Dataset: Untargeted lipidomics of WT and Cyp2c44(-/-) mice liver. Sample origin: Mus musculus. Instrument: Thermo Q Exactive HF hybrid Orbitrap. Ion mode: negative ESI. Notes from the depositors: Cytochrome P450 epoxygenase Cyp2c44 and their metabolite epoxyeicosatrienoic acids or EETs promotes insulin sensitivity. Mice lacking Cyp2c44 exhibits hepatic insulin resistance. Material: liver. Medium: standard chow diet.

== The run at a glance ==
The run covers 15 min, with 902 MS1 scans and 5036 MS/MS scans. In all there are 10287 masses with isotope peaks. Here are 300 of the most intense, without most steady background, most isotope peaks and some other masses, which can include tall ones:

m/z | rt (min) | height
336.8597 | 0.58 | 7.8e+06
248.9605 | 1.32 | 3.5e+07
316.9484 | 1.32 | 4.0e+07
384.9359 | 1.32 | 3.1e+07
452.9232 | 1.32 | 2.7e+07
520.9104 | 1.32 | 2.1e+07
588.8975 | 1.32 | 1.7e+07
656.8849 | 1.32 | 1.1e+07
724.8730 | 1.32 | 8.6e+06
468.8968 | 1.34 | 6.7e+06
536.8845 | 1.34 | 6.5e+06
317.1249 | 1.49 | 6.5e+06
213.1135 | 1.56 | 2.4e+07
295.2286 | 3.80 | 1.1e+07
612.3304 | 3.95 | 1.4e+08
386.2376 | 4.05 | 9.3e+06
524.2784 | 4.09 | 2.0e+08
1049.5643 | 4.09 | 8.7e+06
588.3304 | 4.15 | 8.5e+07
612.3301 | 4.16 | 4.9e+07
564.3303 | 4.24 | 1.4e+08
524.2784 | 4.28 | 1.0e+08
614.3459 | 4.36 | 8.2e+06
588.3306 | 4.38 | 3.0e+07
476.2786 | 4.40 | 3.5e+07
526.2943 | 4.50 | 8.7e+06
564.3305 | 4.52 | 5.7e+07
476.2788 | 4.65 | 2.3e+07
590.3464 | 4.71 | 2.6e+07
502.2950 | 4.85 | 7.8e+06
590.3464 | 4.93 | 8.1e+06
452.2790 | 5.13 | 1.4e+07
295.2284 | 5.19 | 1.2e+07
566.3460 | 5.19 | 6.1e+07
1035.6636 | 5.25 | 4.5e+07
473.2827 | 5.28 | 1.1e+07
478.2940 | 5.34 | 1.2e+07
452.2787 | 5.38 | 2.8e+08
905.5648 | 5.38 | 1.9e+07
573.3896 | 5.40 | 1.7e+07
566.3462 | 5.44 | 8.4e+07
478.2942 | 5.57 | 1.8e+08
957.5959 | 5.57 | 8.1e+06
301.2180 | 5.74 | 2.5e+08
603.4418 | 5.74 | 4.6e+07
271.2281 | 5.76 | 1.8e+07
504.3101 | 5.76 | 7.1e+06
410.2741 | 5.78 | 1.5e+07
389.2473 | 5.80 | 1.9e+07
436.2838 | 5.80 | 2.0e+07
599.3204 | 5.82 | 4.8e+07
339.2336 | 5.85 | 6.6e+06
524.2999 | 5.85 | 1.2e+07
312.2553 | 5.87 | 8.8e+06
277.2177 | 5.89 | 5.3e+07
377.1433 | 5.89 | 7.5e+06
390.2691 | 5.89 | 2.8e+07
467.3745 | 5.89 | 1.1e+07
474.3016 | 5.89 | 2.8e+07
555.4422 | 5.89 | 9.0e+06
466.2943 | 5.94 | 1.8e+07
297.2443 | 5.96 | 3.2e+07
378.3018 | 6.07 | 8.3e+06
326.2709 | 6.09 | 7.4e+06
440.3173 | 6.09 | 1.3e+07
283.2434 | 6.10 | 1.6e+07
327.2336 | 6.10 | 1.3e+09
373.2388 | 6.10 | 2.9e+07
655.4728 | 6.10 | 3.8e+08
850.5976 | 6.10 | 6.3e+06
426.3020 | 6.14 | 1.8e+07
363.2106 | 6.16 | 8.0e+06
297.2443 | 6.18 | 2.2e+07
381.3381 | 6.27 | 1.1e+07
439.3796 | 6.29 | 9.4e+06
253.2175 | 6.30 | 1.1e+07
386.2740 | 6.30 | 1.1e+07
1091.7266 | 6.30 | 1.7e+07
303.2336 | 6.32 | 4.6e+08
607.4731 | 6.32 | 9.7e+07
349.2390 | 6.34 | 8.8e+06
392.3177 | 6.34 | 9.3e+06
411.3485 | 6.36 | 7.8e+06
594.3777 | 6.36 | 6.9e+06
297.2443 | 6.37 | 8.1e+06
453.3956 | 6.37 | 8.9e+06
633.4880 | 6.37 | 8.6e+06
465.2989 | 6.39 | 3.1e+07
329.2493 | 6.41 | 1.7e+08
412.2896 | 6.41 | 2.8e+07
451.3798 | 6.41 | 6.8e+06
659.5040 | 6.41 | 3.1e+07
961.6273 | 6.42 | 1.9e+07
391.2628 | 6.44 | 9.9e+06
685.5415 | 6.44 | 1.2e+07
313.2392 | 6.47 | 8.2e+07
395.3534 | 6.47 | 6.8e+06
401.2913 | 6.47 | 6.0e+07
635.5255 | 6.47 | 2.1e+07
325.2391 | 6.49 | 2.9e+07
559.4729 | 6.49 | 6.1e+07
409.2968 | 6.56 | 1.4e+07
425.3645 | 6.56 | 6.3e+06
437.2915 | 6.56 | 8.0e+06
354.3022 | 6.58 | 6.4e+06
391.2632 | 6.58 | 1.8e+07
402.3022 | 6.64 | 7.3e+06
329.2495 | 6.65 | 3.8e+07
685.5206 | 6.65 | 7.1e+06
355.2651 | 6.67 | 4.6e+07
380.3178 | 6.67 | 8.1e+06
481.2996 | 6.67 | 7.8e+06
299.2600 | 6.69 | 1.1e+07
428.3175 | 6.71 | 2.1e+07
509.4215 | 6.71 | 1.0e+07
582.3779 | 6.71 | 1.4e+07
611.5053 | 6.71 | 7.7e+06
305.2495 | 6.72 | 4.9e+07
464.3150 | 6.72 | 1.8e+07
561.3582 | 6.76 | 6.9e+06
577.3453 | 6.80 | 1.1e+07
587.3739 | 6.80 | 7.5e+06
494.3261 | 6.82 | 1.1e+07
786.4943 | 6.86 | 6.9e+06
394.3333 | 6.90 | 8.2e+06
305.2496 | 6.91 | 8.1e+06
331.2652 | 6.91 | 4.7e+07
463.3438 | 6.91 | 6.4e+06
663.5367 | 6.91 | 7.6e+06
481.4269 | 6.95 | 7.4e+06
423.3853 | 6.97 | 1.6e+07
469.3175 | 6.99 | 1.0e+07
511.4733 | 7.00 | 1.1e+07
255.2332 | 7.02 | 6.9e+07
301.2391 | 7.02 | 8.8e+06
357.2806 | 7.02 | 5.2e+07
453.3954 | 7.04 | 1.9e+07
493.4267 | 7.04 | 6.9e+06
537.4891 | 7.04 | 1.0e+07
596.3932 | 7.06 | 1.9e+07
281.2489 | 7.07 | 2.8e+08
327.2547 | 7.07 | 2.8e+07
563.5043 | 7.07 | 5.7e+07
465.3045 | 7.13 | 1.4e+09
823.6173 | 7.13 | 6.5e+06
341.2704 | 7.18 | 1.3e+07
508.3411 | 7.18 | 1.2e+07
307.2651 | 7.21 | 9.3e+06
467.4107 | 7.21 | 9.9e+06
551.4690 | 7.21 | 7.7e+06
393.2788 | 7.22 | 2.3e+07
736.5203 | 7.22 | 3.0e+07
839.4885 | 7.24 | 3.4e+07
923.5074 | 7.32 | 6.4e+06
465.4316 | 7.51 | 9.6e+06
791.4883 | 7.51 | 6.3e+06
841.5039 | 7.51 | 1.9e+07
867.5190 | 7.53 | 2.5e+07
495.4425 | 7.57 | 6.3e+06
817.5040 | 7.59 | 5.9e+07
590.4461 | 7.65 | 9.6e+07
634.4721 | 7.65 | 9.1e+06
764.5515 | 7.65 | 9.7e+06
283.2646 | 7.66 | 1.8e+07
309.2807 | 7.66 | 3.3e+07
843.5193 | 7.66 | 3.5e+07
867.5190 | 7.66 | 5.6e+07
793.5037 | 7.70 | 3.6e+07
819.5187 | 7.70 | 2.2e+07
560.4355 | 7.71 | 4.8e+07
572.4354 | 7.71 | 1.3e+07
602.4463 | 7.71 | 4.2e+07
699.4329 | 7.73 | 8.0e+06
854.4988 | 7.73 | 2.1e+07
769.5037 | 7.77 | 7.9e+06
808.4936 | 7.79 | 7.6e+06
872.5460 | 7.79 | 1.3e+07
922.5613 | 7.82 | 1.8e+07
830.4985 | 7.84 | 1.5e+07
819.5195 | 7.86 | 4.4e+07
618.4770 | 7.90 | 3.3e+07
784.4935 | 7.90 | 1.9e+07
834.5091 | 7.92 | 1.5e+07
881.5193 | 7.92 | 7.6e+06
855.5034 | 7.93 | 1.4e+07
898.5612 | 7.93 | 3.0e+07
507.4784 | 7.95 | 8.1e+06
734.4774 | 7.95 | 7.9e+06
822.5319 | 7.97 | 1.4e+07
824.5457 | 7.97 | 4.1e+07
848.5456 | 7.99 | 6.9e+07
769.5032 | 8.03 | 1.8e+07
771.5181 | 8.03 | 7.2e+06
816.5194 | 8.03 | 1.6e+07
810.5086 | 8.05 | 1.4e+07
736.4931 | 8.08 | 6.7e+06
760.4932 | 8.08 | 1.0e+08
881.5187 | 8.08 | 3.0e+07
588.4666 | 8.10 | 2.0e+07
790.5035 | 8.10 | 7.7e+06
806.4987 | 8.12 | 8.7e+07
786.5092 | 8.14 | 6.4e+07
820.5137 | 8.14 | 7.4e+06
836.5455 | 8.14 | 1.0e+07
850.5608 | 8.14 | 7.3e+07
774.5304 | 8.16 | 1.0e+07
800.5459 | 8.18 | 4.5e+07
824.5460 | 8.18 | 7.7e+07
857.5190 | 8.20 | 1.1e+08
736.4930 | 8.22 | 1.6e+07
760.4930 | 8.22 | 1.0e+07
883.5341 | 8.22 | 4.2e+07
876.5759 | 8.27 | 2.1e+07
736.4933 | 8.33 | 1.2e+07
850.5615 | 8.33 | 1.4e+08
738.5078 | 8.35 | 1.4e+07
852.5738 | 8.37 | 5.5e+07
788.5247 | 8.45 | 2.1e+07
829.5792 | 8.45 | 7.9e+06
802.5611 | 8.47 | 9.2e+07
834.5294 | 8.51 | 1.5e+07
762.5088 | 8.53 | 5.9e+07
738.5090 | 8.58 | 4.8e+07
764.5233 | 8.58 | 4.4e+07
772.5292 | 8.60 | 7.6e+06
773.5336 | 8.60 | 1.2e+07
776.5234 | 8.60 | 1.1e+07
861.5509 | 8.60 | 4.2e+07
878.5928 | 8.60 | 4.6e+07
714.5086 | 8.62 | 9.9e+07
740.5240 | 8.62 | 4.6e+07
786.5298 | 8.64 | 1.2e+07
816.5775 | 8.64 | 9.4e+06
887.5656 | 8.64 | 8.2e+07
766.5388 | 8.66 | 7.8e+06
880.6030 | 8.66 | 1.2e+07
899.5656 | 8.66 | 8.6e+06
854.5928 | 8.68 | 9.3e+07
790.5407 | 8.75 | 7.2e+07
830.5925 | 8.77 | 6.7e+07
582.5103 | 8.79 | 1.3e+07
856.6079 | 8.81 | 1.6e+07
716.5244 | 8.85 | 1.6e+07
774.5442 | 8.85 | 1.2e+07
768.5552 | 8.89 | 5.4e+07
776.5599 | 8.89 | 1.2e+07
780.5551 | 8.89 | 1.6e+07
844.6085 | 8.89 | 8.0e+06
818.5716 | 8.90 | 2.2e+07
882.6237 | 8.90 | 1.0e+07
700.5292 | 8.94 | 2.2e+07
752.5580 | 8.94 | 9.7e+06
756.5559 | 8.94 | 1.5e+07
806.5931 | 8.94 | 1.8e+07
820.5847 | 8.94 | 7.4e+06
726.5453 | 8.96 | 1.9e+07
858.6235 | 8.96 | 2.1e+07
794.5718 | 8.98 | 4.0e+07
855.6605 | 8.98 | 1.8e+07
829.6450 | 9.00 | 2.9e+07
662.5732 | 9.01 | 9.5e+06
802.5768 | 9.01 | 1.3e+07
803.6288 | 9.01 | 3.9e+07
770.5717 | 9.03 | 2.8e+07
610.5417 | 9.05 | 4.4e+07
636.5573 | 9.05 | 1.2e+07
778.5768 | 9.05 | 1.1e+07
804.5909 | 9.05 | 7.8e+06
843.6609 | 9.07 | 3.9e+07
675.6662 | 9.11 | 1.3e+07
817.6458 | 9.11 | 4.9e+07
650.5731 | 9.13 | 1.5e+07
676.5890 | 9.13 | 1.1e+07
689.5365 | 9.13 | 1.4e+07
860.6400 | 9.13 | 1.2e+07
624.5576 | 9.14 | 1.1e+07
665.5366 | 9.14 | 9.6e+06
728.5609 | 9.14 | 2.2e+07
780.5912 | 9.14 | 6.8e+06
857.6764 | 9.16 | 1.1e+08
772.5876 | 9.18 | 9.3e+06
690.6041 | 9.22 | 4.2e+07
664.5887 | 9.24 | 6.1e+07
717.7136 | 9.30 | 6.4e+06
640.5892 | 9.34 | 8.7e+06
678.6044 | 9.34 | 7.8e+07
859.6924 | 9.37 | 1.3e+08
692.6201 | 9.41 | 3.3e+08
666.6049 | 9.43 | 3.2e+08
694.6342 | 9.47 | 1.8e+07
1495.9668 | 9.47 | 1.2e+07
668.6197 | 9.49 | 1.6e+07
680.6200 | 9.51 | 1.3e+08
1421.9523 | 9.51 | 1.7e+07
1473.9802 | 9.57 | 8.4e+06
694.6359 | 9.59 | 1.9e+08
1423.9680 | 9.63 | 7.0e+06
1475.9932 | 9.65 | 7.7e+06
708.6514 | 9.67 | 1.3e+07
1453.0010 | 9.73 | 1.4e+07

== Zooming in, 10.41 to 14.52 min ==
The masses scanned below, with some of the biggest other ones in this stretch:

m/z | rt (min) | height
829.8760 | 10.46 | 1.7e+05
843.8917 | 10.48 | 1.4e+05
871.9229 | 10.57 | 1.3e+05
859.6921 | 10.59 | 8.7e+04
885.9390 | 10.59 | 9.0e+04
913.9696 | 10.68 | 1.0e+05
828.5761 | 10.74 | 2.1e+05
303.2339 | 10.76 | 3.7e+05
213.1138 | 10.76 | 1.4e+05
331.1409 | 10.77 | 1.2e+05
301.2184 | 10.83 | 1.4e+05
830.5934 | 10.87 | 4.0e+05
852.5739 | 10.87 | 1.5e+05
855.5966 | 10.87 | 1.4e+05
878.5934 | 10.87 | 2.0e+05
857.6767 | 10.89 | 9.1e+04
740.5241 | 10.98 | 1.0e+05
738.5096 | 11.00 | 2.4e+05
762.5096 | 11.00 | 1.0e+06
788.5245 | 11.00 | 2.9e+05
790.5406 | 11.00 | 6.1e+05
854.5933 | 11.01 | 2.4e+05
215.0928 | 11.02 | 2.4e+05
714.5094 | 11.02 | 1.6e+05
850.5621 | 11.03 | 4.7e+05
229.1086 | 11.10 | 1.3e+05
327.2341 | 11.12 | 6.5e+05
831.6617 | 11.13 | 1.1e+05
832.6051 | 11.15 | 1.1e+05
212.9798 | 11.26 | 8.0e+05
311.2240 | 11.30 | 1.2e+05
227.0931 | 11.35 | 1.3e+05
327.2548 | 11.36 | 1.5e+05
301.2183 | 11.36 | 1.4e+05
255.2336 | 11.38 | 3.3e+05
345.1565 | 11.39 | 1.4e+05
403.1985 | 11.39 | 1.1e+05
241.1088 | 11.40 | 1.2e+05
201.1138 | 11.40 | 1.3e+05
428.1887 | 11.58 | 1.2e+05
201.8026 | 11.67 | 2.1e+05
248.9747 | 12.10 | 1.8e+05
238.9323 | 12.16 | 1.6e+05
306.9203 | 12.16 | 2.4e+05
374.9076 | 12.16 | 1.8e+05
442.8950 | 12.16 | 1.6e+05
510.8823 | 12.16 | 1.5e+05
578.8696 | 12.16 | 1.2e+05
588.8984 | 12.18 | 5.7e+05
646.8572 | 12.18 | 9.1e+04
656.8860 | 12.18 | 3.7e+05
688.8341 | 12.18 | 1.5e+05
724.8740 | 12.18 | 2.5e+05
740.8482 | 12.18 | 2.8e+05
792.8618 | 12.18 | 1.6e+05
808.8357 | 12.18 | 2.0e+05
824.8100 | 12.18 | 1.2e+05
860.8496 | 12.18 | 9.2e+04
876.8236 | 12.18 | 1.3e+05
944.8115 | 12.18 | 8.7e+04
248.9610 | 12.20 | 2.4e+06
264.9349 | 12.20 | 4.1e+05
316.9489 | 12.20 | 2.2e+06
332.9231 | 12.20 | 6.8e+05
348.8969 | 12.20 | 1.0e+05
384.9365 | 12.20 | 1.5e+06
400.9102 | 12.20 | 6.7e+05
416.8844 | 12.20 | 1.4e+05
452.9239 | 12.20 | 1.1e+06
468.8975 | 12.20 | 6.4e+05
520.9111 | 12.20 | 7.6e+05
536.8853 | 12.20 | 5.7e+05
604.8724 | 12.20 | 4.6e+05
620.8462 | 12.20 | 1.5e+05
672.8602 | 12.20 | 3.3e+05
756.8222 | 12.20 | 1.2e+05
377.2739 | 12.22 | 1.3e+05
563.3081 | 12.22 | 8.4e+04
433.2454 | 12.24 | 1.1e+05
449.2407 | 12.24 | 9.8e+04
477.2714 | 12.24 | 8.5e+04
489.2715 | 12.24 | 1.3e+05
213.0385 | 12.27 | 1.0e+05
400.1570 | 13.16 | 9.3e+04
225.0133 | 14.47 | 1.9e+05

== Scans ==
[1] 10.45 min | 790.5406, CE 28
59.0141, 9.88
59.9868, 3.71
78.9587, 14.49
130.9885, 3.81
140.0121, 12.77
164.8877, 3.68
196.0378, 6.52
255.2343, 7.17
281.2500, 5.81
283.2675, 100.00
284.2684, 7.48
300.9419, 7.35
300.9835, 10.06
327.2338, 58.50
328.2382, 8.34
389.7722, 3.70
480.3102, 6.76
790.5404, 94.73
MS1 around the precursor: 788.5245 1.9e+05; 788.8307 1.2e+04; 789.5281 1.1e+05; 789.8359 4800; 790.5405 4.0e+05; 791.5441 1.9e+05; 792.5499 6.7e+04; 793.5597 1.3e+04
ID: Composition C45H77NO8P-; not identified further.

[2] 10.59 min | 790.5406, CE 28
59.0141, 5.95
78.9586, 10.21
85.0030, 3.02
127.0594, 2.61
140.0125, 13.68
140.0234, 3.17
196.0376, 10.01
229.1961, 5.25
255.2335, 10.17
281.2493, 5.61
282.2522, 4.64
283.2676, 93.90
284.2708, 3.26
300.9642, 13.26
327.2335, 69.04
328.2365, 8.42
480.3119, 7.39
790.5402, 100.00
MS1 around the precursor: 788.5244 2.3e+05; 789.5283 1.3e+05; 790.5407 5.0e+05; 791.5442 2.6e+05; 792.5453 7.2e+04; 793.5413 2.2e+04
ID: Composition C45H77NO8P-; not identified further. Confidence 0.99.
Assigned peaks:
- 59.0141 C2H3O2-
- 78.9586 O3P-
- 140.0125 C2H7NO4P-
- 196.0376 C5H11NO5P-
- 229.1961 C17H25-
- 255.2335 C16H31O2-
- 281.2493 C18H33O2-
- 327.2335 C22H31O2-
- 790.5402 precursor

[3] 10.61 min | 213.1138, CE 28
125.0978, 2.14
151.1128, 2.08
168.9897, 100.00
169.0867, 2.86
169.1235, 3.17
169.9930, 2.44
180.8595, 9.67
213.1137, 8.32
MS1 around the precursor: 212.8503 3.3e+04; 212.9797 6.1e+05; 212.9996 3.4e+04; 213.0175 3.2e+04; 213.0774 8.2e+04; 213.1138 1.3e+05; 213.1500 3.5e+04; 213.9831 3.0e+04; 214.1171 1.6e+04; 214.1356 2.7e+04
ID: Tentative composition C11H17O4-. This ion alone may not settle the call. Some main peaks are unassigned, so the spectrum may be mixed. The spectrum may be mixed.

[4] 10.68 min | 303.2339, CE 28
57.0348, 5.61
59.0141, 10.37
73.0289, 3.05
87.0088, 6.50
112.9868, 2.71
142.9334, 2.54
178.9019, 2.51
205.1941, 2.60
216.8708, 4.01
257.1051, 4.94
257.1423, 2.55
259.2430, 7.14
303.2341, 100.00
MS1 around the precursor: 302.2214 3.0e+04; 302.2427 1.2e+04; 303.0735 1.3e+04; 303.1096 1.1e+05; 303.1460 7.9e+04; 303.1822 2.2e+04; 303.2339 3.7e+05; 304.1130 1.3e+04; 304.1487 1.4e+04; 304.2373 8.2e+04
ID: Tentative composition C20H31O2-. This scan alone may not settle the call.

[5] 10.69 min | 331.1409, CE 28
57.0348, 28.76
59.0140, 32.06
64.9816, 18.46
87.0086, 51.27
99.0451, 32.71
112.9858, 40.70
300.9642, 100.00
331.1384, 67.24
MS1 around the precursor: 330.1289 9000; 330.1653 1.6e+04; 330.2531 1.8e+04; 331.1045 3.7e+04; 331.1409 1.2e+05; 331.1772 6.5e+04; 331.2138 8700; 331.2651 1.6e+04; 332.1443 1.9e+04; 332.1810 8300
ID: Tentative composition C15H23O8-. This scan alone may not settle the call. The spectrum may be mixed.

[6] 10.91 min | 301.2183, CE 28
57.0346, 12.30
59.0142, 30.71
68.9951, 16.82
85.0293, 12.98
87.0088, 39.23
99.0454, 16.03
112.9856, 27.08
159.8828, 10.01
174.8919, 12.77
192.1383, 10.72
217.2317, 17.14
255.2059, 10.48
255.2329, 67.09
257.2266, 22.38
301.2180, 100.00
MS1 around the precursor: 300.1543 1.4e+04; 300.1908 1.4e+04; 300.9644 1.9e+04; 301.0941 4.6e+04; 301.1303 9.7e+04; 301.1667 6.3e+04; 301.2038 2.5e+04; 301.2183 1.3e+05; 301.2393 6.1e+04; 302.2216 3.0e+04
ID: Composition C20H29O2-; not identified further. May be an in-source fragment. The spectrum may be mixed.

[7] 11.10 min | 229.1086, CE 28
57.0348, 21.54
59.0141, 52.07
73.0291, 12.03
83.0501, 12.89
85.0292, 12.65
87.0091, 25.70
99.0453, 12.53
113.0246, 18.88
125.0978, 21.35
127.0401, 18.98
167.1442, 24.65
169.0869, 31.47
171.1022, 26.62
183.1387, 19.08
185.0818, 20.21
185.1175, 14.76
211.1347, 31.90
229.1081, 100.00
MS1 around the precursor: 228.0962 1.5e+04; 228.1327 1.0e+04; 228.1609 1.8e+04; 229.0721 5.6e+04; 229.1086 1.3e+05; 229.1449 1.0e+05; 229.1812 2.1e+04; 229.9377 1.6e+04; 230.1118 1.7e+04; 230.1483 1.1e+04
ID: Composition C11H17O5-; not identified further. Confidence 0.98.
Assigned peaks:
- 57.0348 C3H5O-
- 59.0141 C2H3O2-
- 73.0291 C3H5O2-
- 83.0501 C5H7O-
- 85.0292 C4H5O2-
- 87.0091 C3H3O3-
- 99.0453 C5H7O2-
- 113.0246 C5H5O3-
- 125.0978 C8H13O-
- 127.0401 C6H7O3-
- 169.0869 C9H13O3- (loss of C2H4O2)
- 171.1022 C9H15O3- (loss of C2H2O2)
- 185.0818 C9H13O4- (loss of C2H4O)
- 229.1081 precursor

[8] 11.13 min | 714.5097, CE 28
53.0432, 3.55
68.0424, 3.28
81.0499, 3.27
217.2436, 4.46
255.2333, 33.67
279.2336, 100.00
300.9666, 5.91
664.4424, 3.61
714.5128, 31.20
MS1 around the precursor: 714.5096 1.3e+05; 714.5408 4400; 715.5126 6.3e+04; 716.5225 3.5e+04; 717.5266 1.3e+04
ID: C39H73NO8P-; most likely C39H74NO8P as [M-H]-. No structure assigned. Confidence 0.96.
Assigned peaks:
- 255.2333 C16H31O2-
- 279.2336 C18H31O2-
- 714.5128 precursor

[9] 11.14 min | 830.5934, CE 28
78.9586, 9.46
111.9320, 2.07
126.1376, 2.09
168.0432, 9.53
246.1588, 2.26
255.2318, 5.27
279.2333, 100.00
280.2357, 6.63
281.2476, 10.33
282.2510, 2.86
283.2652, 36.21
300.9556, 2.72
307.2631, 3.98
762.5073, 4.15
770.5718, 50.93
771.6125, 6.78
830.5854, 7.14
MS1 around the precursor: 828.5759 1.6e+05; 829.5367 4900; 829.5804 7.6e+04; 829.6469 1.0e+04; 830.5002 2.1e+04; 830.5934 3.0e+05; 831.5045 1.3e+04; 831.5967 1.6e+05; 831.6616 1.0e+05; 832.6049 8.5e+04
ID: phosphatidylcholine; PC 18:0_18:2; C44H84NO8P; [M+HCOO]-. Chain lengths come from the fragments; sn-positions and double-bond positions are open.
Assigned peaks:
- 78.9586 O3P-
- 168.0432 C4H11NO4P-
- 279.2333 C18H31O2-
- 283.2652 C18H35O2-
- 770.5718 C43H81NO8P- (loss of C2H4O2)
- 830.5854 precursor

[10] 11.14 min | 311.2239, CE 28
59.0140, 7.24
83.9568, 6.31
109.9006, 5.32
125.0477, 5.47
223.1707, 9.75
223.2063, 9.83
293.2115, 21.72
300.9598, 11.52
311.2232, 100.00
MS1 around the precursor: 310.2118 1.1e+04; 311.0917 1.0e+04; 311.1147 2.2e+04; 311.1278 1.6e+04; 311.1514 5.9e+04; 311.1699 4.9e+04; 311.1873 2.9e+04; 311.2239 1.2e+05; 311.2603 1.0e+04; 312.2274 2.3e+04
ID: Composition C18H31O4-; not identified further. Confidence 0.96.
Assigned peaks:
- 59.0140 C2H3O2-
- 223.1707 C14H23O2- (loss of C4H8O2)
- 223.2063 C15H27O- (loss of C3H4O3)
- 293.2115 C18H29O3- (loss of H2O)
- 311.2232 precursor

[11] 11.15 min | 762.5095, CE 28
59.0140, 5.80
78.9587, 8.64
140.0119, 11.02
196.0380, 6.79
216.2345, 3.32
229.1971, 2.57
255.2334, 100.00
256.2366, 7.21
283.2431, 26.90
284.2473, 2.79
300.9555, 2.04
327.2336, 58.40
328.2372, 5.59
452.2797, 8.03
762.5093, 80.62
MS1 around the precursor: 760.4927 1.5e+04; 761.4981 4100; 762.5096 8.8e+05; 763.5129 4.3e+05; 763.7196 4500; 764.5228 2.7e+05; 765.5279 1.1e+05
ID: Level 3: PE 16:0_22:6 | C43H74NO8P | [M-H]-.
Assigned peaks:
- 59.0140 C2H3O2-
- 78.9587 O3P-
- 140.0119 C2H7NO4P-
- 196.0380 C5H11NO5P-
- 255.2334 C16H31O2-
- 283.2431 C21H31-
- 327.2336 C22H31O2-
- 762.5093 precursor

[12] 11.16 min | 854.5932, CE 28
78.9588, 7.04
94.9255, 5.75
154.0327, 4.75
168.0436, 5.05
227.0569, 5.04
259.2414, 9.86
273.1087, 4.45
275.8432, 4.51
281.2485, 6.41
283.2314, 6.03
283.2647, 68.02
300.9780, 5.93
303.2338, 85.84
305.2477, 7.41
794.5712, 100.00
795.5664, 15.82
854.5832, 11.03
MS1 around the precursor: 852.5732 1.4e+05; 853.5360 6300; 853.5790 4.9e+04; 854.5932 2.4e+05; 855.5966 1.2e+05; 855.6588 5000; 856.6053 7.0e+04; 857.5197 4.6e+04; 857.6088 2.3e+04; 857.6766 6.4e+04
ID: PC 18:0_20:4, C46H84NO8P, [M+HCOO]-; phosphatidylcholine by its class-specific fragments. Chain lengths come from the fragments; sn-positions and double-bond positions are open.
Assigned peaks:
- 78.9588 O3P-
- 168.0436 C4H11NO4P-
- 227.0569 C10H11O6-
- 281.2485 C18H33O2-
- 283.2647 C18H35O2-
- 303.2338 C20H31O2-
- 794.5712 C45H81NO8P- (loss of C2H4O2)
- 854.5832 precursor

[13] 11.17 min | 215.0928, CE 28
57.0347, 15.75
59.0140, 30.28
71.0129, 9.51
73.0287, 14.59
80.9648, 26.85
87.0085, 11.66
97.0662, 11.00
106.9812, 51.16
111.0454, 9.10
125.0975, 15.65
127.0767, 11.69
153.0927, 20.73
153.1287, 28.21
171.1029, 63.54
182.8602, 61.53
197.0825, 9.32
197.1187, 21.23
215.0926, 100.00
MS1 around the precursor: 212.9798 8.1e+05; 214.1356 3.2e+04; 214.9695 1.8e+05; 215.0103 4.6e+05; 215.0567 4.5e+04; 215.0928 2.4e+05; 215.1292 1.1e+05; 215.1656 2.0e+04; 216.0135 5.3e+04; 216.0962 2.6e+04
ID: Composition C10H15O5-; not identified further. Confidence 1.00.
Assigned peaks:
- 57.0347 C3H5O-
- 59.0140 C2H3O2-
- 73.0287 C3H5O2-
- 87.0085 C3H3O3-
- 97.0662 C6H9O-
- 111.0454 C6H7O2-
- 125.0975 C8H13O- (loss of C2H2O4)
- 127.0767 C7H11O2- (loss of C3H4O3)
- 153.0927 C9H13O2- (loss of CH2O3)
- 171.1029 C9H15O3- (loss of CO2)
- 197.0825 C10H13O4- (loss of H2O)
- 215.0926 precursor

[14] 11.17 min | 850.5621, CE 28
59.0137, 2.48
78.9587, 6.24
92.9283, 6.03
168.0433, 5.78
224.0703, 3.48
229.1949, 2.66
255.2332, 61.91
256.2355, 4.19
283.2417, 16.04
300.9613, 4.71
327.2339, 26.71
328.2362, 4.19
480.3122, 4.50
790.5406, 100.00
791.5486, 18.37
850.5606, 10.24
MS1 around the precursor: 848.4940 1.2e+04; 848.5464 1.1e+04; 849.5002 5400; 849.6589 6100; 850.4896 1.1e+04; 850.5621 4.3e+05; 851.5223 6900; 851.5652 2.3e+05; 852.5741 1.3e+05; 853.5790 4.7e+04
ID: PC 16:0_22:6, C46H80NO8P, [M+HCOO]-; phosphatidylcholine by its class-specific fragments. Double-bond positions are not determined.
Assigned peaks:
- 78.9587 O3P-
- 168.0433 C4H11NO4P-
- 255.2332 C16H31O2-
- 327.2339 C22H31O2-
- 790.5406 C45H77NO8P- (loss of C2H4O2)
- 791.5486 C45H78NO8P-•
- 850.5606 precursor

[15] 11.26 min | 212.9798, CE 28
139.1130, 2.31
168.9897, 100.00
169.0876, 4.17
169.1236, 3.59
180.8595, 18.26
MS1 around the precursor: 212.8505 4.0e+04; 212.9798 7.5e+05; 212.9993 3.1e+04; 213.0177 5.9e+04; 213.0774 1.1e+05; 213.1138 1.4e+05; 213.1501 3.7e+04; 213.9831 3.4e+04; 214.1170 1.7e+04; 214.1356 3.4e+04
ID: Tentatively PFBA, O=C(O)C(F)(F)C(F)(F)C(F)(F)F (C4HF7O2, [M-H]-). Confidence 0.58.
Assigned peaks:
- 168.9897 C3F7- (loss of CO2)
Candidates for C4HF7O2 [M-H]-, with the chance of each:
- PFBA, O=C(O)C(F)(F)C(F)(F)C(F)(F)F: 58%
- something else: 42%

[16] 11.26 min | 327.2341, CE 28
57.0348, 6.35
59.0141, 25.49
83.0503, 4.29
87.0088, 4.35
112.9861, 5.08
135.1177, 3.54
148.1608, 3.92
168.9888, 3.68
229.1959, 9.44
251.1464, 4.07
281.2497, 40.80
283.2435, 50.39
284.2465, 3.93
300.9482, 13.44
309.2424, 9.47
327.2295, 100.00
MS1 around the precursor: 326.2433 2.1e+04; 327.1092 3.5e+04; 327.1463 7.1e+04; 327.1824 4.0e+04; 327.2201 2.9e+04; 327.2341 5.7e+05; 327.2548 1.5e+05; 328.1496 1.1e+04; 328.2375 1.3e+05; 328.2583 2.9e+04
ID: Precursor loses CO2 to 283.2435. By mass alone: 135.1177 C10H15-, 87.0088 C3H3O3-, 83.0503 C5H7O-, 59.0141 C2H3O2-, 57.0348 C3H5O-.

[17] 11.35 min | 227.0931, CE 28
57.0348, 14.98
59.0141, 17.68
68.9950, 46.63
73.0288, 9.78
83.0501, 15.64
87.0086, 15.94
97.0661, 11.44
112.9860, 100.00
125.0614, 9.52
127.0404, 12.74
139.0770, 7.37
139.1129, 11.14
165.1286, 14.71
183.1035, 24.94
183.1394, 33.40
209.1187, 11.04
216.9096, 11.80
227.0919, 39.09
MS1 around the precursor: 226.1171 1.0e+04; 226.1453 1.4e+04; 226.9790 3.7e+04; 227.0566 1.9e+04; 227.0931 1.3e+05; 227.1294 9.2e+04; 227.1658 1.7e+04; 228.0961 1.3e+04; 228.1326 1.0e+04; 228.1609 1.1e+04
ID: Tentative composition C11H15O5-. The spectrum may be mixed.

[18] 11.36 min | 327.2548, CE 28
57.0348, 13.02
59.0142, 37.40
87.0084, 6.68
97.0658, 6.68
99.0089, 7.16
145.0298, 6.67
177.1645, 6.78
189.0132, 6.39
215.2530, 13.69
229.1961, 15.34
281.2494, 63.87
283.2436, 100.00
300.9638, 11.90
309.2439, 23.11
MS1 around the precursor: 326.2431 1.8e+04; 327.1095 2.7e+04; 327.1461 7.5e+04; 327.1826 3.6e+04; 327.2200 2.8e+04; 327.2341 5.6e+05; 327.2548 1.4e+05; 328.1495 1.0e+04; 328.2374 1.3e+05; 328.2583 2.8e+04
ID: Composition C19H35O4-; not identified further. Confidence 1.00. The spectrum may be mixed.
Assigned peaks:
- 57.0348 C3H5O-
- 59.0142 C2H3O2-
- 87.0084 C3H3O3-
- 97.0658 C6H9O-
- 99.0089 C4H3O3-
- 177.1645 C13H21-
- 229.1961 C17H25-
- 281.2494 C18H33O2- (loss of CH2O2)
- 309.2439 C19H33O3- (loss of H2O)

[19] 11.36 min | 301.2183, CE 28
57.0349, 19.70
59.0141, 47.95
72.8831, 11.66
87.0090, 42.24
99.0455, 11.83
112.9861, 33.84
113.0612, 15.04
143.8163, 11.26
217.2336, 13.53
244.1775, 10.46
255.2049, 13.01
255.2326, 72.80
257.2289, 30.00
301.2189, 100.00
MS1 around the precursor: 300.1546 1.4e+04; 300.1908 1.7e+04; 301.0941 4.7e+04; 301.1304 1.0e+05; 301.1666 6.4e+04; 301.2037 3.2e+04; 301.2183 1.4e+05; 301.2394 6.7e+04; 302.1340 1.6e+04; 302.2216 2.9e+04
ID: Composition C20H29O2-; not identified further. The spectrum may be mixed.

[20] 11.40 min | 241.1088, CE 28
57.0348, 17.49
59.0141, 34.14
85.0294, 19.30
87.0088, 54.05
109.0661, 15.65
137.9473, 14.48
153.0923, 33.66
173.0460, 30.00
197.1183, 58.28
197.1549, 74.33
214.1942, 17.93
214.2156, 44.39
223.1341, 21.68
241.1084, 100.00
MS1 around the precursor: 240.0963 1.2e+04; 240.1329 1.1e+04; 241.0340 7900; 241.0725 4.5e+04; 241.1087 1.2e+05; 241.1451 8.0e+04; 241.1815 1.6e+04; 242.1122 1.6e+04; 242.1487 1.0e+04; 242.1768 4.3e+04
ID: Tentative composition C12H17O5-. Confidence 0.83. The spectrum may be mixed.
Assigned peaks:
- 57.0348 C3H5O-
- 59.0141 C2H3O2-
- 85.0294 C4H5O2-
- 87.0088 C3H3O3-
- 109.0661 C7H9O-
- 153.0923 C9H13O2- (loss of C3H4O3)
- 173.0460 C7H9O5- (loss of C5H8)
- 197.1183 C11H17O3- (loss of CO2)
- 241.1084 precursor

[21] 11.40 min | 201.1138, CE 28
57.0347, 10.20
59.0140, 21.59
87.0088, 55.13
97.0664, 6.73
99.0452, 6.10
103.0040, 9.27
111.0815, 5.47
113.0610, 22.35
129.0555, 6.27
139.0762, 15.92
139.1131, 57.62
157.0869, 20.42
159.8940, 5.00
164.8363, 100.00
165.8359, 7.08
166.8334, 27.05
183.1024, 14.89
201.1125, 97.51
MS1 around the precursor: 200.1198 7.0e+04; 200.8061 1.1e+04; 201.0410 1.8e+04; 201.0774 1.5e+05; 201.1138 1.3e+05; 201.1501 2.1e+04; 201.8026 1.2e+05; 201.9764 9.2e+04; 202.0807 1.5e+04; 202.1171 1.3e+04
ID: Composition C10H17O4-; not identified further. Confidence 0.97. The spectrum may be mixed.
Assigned peaks:
- 57.0347 C3H5O-
- 59.0140 C2H3O2-
- 87.0088 C3H3O3-
- 97.0664 C6H9O-
- 99.0452 C5H7O2-
- 103.0040 C3H3O4- (loss of C7H14)
- 111.0815 C7H11O- (loss of C3H6O3)
- 113.0610 C6H9O2- (loss of C4H8O2)
- 129.0555 C6H9O3- (loss of C4H8O)
- 139.0762 C8H11O2- (loss of C2H6O2)
- 139.1131 C9H15O- (loss of CH2O3)
- 157.0869 C8H13O3- (loss of C2H4O)
- 183.1024 C10H15O3- (loss of H2O)
- 201.1125 precursor

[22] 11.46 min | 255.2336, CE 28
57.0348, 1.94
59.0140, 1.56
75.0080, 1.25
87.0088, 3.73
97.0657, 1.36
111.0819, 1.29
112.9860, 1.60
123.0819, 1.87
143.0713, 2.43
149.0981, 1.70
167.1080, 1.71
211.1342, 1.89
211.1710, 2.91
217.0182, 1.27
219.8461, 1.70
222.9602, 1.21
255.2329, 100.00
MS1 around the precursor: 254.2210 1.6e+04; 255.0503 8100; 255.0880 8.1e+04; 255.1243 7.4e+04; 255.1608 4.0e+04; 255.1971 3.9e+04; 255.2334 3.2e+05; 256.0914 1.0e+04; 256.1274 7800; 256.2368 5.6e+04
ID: Tentative composition C16H31O2-.

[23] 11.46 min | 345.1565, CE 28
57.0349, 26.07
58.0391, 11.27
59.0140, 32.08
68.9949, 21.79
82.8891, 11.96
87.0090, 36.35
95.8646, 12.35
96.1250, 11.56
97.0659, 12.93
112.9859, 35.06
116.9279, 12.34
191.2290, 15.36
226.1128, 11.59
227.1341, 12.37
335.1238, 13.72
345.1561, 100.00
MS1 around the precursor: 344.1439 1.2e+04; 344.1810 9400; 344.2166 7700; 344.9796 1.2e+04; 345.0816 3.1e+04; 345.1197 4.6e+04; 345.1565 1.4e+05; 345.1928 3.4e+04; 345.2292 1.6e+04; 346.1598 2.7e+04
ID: Tentative composition C16H25O8-. The call may need more than this one scan. The spectrum may be mixed.

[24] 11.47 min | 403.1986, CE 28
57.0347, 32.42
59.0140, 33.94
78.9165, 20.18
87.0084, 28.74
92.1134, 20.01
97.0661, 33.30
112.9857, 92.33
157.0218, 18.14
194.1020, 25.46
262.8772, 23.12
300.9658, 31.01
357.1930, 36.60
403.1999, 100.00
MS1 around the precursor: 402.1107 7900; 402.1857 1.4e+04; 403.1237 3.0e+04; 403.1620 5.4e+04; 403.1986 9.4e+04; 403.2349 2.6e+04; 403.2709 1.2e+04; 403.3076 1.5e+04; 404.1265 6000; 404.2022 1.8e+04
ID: Precursor loses CH2O2 to 357.1930. By mass alone: 97.0661 C6H9O-, 87.0084 C3H3O3-, 59.0140 C2H3O2-, 57.0347 C3H5O-. The spectrum may be mixed.

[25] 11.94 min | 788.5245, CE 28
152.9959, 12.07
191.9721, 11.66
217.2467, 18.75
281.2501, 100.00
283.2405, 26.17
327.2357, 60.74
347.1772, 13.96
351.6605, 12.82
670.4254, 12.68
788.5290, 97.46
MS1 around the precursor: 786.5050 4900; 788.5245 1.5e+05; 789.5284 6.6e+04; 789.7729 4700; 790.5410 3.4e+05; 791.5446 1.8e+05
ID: C45H75NO8P-; most likely C45H76NO8P as [M-H]-. No structure assigned. This scan alone may not settle the call. Confidence 0.93.
Assigned peaks:
- 152.9959 C3H6O5P-
- 281.2501 C18H33O2-
- 347.1772 C20H28O3P-
- 670.4254 C39H61NO6P-
- 788.5290 precursor

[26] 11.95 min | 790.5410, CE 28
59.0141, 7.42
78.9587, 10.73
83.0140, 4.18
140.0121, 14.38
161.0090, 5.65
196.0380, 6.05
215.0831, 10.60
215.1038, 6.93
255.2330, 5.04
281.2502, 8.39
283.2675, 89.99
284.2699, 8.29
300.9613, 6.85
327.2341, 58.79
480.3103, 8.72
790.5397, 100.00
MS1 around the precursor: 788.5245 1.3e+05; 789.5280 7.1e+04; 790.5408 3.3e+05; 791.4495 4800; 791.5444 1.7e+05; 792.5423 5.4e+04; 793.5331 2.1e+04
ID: Composition C45H77NO8P-; not identified further.

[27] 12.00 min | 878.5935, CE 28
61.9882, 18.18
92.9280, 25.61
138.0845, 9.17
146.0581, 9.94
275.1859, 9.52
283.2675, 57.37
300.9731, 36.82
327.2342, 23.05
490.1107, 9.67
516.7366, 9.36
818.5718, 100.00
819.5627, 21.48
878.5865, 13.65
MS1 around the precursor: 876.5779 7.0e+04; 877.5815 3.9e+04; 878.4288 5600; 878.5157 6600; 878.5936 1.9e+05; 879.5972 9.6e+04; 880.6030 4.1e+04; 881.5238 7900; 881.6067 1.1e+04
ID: Composition C49H85NO10P-; not identified further.

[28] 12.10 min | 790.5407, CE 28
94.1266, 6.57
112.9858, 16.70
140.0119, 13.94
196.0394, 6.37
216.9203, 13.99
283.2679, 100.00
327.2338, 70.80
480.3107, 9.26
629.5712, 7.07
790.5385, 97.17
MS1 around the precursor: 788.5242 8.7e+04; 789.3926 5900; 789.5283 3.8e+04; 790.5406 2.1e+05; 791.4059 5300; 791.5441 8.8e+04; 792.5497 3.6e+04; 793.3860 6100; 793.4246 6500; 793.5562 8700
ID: Composition C45H77NO8P-; not identified further. This scan alone may not settle the call.

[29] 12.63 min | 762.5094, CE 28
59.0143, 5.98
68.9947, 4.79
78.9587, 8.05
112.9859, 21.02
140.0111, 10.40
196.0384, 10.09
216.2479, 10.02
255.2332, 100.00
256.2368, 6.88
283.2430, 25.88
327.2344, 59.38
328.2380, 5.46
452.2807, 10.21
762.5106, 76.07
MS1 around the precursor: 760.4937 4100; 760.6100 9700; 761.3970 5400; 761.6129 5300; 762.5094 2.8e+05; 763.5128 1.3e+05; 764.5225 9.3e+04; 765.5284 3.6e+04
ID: The fragments point to phosphatidylethanolamine: PE 16:0_22:6, C43H74NO8P, [M-H]-.
Assigned peaks:
- 59.0143 C2H3O2-
- 78.9587 O3P-
- 140.0111 C2H7NO4P-
- 196.0384 C5H11NO5P-
- 255.2332 C16H31O2-
- 283.2430 C21H31-
- 327.2344 C22H31O2-
- 762.5106 precursor

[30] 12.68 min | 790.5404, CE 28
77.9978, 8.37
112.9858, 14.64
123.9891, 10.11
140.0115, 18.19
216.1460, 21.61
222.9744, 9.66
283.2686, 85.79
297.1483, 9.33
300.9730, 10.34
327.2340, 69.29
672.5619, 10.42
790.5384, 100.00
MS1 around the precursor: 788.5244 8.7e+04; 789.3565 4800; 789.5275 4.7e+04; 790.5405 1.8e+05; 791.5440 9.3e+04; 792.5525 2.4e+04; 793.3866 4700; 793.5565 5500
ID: Composition C45H77NO8P-; not identified further.

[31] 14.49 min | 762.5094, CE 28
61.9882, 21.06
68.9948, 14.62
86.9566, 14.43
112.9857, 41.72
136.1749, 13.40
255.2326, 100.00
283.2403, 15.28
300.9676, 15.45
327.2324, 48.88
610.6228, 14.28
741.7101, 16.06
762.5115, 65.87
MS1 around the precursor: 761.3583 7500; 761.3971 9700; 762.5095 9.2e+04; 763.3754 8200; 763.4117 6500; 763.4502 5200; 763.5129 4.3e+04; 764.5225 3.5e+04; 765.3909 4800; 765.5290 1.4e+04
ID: Tentative composition C43H73NO8P-. This scan alone may not settle the call. Confidence 0.79.
Assigned peaks:
- 255.2326 C16H31O2-
- 762.5115 precursor

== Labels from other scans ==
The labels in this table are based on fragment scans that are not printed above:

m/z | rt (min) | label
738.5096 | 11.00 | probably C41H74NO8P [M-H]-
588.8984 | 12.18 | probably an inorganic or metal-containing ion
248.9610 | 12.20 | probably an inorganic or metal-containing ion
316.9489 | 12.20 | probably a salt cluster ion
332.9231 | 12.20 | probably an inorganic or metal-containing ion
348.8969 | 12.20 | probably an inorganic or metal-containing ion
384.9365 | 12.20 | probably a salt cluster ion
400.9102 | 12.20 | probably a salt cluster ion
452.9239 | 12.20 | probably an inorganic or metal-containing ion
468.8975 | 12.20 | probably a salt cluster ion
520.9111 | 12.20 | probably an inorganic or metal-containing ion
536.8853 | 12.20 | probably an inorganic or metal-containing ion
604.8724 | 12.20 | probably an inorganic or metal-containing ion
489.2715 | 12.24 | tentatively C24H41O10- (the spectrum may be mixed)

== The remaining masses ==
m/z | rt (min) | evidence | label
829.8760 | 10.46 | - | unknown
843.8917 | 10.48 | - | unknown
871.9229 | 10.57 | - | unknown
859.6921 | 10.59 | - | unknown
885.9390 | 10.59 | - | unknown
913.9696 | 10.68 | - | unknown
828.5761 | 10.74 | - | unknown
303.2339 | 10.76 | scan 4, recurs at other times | tentatively C20H31O2- (perhaps background, or a peak's tail)
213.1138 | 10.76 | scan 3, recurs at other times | tentatively C11H17O4- (the spectrum may be mixed) (perhaps background, or a peak's tail)
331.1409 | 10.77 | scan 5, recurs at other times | tentatively C15H23O8- (the spectrum may be mixed) (perhaps background, or a peak's tail)
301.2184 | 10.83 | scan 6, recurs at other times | probably C20H29O2- (the spectrum may be mixed) (perhaps background, or a peak's tail)
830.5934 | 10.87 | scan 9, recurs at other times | PC 18:0_18:2, C44H84NO8P [M+HCOO]- (perhaps background, or a peak's tail)
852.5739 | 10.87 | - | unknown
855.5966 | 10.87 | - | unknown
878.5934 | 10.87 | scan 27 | probably C49H85NO10P-
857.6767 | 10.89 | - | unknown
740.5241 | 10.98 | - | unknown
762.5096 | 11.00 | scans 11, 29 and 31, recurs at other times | PE 16:0_22:6, C43H74NO8P [M-H]- (perhaps background, or a peak's tail)
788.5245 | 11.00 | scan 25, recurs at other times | probably C45H76NO8P [M-H]- (perhaps background, or a peak's tail)
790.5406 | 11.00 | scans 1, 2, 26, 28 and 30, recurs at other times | probably C45H77NO8P- (perhaps background, or a peak's tail)
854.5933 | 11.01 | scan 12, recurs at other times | PC 18:0_20:4, C46H84NO8P [M+HCOO]- (perhaps background, or a peak's tail)
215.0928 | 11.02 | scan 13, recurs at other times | C10H15O5- (perhaps background, or a peak's tail)
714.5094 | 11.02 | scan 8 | probably C39H74NO8P [M-H]-
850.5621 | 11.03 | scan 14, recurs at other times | PC 16:0_22:6, C46H80NO8P [M+HCOO]- (perhaps background, or a peak's tail)
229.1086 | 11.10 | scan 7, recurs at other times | C11H17O5- (perhaps background, or a peak's tail)
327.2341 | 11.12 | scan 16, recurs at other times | unknown (perhaps background, or a peak's tail)
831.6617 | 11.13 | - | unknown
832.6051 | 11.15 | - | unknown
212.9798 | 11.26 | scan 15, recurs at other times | tentatively PFBA, C4HF7O2 [M-H]-, usually a lab contaminant (perhaps background, or a peak's tail)
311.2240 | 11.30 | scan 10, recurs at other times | C18H31O4- (perhaps background, or a peak's tail)
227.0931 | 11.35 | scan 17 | tentatively C11H15O5- (the spectrum may be mixed)
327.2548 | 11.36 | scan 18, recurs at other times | C19H35O4- (the spectrum may be mixed) (perhaps background, or a peak's tail)
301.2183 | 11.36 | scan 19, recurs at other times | probably C20H29O2- (the spectrum may be mixed) (perhaps background, or a peak's tail)
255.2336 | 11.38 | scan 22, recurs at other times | tentatively C16H31O2- (perhaps background, or a peak's tail)
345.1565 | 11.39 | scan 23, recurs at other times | tentatively C16H25O8- (the spectrum may be mixed) (perhaps background, or a peak's tail)
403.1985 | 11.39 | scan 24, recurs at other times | unknown (perhaps background, or a peak's tail)
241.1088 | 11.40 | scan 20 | tentatively C12H17O5- (the spectrum may be mixed)
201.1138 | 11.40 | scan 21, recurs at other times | C10H17O4- (the spectrum may be mixed) (perhaps background, or a peak's tail)
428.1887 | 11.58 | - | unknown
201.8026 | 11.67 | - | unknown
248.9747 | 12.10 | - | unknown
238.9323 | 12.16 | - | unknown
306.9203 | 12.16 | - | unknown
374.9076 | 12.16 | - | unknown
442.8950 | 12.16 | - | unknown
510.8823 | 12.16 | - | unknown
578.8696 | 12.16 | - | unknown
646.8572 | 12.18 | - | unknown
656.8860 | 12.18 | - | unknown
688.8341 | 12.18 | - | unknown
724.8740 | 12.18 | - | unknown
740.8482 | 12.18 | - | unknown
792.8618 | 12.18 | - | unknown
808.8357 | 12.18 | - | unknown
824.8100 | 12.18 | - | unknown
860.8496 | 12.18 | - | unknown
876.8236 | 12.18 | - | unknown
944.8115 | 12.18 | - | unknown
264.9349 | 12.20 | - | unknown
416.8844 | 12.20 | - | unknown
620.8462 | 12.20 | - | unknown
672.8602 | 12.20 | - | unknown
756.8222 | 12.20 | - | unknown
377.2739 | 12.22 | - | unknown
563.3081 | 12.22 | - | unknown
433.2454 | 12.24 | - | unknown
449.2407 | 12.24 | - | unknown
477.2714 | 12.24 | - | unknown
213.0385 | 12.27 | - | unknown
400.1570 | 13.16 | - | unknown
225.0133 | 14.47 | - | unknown